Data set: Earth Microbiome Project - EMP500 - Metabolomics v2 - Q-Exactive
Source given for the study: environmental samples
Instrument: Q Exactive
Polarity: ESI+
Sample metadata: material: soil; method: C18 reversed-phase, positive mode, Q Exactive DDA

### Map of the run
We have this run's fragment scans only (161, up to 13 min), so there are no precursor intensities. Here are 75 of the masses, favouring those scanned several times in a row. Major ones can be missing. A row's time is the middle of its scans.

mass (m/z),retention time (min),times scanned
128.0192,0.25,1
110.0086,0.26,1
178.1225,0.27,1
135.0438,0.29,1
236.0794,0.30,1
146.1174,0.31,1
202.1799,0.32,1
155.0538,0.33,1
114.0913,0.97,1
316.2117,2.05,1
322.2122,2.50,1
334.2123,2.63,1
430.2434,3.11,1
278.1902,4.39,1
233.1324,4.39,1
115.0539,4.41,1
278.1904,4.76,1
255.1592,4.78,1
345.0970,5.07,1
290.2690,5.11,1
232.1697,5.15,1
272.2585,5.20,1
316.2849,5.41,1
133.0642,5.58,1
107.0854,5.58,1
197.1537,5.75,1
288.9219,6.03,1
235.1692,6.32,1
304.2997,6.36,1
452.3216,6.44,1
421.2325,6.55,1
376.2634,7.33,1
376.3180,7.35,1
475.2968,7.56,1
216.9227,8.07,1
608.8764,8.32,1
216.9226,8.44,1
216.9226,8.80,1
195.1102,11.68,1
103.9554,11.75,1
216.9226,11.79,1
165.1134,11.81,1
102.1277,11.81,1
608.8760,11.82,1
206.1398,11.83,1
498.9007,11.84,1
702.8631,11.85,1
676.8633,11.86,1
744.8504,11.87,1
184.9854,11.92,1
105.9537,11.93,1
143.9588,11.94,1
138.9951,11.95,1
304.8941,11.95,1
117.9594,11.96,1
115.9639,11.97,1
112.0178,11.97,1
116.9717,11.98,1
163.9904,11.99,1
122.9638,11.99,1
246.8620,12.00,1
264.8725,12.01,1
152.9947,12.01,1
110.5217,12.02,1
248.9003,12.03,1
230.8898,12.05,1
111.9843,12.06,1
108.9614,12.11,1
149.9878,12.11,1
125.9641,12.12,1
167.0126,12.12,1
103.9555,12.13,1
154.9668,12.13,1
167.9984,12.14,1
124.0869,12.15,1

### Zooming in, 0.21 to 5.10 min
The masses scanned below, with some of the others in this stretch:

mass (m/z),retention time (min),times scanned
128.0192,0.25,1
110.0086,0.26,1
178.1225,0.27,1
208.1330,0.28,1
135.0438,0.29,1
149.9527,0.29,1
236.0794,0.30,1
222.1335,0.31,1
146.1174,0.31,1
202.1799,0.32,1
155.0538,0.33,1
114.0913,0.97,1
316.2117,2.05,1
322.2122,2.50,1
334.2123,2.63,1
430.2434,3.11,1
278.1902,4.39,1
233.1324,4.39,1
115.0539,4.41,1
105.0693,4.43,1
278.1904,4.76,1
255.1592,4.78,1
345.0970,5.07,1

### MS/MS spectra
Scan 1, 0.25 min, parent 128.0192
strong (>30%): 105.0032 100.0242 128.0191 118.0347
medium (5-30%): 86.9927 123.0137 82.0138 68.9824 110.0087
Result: Reads as magnesium adduct ion (MgC3H6NO3+). Estimated probability 0.73.

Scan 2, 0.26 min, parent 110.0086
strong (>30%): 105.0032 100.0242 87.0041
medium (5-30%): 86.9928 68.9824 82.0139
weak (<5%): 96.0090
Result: Reads as magnesium adduct ion (MgC3H4NO2+). Estimated probability 0.88.

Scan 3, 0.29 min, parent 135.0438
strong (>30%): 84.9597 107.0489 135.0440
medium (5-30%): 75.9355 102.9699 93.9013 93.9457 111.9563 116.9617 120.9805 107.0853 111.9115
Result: Neutral losses: CO to 107.0489. Best ion formula, uncertain: C8H7O2+. Some main peaks are unassigned, so the spectrum may be mixed.

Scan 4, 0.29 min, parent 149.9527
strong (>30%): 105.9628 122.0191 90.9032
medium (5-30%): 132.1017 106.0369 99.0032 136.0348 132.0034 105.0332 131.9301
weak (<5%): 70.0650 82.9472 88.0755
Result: Reads as inorganic or metal-containing ion. A better scan would help confirm this. Estimated probability 0.78.

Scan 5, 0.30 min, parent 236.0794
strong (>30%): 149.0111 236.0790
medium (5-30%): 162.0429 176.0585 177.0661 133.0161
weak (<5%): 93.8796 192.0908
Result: Neutral losses: C2H4O2 to 176.0585. Best ion formula, uncertain: C9H15KN3O2+. This ion alone may not settle the call. Estimated probability 0.78.

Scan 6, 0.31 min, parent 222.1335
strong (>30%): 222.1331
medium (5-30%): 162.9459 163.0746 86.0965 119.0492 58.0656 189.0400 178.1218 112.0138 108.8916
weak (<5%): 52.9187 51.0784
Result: Best ion formula, uncertain: C9H20NO5+. This ion alone may not settle the call.

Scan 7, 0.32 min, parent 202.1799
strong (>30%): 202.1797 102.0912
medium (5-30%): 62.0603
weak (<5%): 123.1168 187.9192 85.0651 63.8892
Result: Assigned product ions: 123.1168 C9H15+, 102.0912 C5H12NO+, 85.0651 C5H9O+, 62.0603 C2H8NO+. [M+H]+ of C11H23NO2, probably 4-Hydroxy-1-(2-hydroxyethyl)-2,2,6,6-tetramethylpiperidine, CC1(C)CC(O)CC(C)(C)N1CCO. Estimated probability 0.78. Class: Piperidines.
Structure candidates for C11H23NO2 [M+H]+, most likely first: 4-Hydroxy-1-(2-hydroxyethyl)-2,2,6,6-tetramethylpiperidine, CC1(C)CC(O)CC(C)(C)N1CCO 0.78; 1-(2-hydroxyethyl)-2,2,5,6-tetramethylpiperidin-4-ol, CC1C(O)CC(C)(C)N(CCO)C1C 0.04; 1-(2-hydroxyethyl)-2,2,5,5-tetramethylpiperidin-4-ol, CC1(C)CN(CCO)C(C)(C)CC1O 0.04; other 0.14

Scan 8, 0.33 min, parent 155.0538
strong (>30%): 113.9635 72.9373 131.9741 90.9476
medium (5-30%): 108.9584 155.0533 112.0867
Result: Reads as inorganic or metal-containing ion. Estimated probability 0.80.

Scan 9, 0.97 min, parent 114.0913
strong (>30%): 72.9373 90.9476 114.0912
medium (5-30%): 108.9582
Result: Best ion formula, uncertain: C6H12NO+. Some main peaks are unassigned, so the spectrum may be mixed.

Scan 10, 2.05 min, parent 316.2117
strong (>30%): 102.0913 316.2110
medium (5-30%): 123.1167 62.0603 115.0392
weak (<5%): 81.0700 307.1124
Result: Assigned ions: 123.1167 C9H15+, 102.0913 C5H12NO+. Likely formula C16H29NO5 ([M+H]+, ion C16H30NO5+). Estimated probability 0.88. Class: Fatty Acyls.
Structure candidates for C16H29NO5 [M+H]+, most likely first: COC(=O)CCC(=O)OCCN1C(C)(C)CC(O)CC1(C)C 0.11; CC1(C)CC(OC(=O)CCCC(=O)O)CC(C)(C)N1CCO (in silico) 0.03; COC(=O)CCC(=O)OC1CC(C)(C)N(CCO)C(C)(C)C1 (in silico) 0.03; other 0.83

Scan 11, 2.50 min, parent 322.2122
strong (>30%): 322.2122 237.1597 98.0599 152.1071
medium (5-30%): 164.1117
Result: Fragments: 237.1597 C13H21N2O2+, 152.1071 C9H14NO+, 98.0599 C5H8NO+. Likely formula C17H27N3O3 ([M+H]+, ion C17H28N3O3+). Estimated probability 0.73.

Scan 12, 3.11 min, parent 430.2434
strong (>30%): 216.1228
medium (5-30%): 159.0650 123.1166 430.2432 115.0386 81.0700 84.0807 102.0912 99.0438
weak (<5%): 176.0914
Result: [M+H]+ of C21H35NO8, probably COC(=O)CCC(=O)OCCN1C(C)(C)CC(OC(=O)CCC(=O)OC)CC1(C)C. Estimated probability 0.77. Class: Carboxylic acids and derivatives.
Structure candidates for C21H35NO8 [M+H]+, most likely first: COC(=O)CCC(=O)OCCN1C(C)(C)CC(OC(=O)CCC(=O)OC)CC1(C)C 0.77; other 0.23

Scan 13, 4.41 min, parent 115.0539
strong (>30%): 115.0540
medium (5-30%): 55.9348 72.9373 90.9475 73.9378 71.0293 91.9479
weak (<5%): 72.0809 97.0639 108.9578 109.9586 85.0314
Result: Reads as inorganic or metal-containing ion. A better scan would help confirm this. Estimated probability 0.78.

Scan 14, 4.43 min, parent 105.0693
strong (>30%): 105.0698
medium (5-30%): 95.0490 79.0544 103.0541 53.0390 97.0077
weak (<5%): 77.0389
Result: Fragment formulas: 79.0544 C6H7+, 77.0389 C6H5+, 53.0390 C4H5+. Composition C8H9+; not identified further.

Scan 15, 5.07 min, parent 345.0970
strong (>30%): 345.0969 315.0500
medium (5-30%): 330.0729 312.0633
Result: [M+H]+ of C18H16O7, probably Nevadensin, COc1ccc(-c2cc(=O)c3c(O)c(OC)c(O)c(OC)c3o2)cc1. Estimated probability 0.76. Class: Flavonoids.
Structure candidates for C18H16O7 [M+H]+, most likely first: Nevadensin, COc1ccc(-c2cc(=O)c3c(O)c(OC)c(O)c(OC)c3o2)cc1 0.76; other 0.24

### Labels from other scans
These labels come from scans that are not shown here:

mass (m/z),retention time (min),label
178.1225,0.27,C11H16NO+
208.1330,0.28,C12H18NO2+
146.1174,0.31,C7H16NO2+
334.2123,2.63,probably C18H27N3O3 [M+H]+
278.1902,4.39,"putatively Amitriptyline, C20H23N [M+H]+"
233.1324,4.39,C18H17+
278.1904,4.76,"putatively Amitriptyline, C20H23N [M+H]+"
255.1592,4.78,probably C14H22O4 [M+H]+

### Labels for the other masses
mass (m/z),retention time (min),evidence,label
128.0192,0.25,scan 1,probably a magnesium adduct ion
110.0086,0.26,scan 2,probably a magnesium adduct ion
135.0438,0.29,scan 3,tentatively C8H7O2+ (the spectrum may be mixed)
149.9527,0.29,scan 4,probably an inorganic or metal-containing ion
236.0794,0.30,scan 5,tentatively C9H15KN3O2+
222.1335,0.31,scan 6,tentatively C9H20NO5+
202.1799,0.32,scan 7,"likely 4-Hydroxy-1-(2-hydroxyethyl)-2,2,6,6-tetramethylpiperidine, C11H23NO2 [M+H]+, usually a lab contaminant"
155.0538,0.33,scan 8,probably an inorganic or metal-containing ion
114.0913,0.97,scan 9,tentatively C6H12NO+ (the spectrum may be mixed)
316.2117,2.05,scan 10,probably C16H29NO5 [M+H]+
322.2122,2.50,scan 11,probably C17H27N3O3 [M+H]+
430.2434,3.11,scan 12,"likely COC(=O)CCC(=O)OCCN1C(C)(C)CC(OC(=O)CCC(=O)OC)CC1(C)C, C21H35NO8 [M+H]+, usually a lab contaminant"
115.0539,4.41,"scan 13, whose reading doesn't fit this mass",not assigned
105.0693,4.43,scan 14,probably C8H9+
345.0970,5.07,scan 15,"likely Nevadensin, C18H16O7 [M+H]+"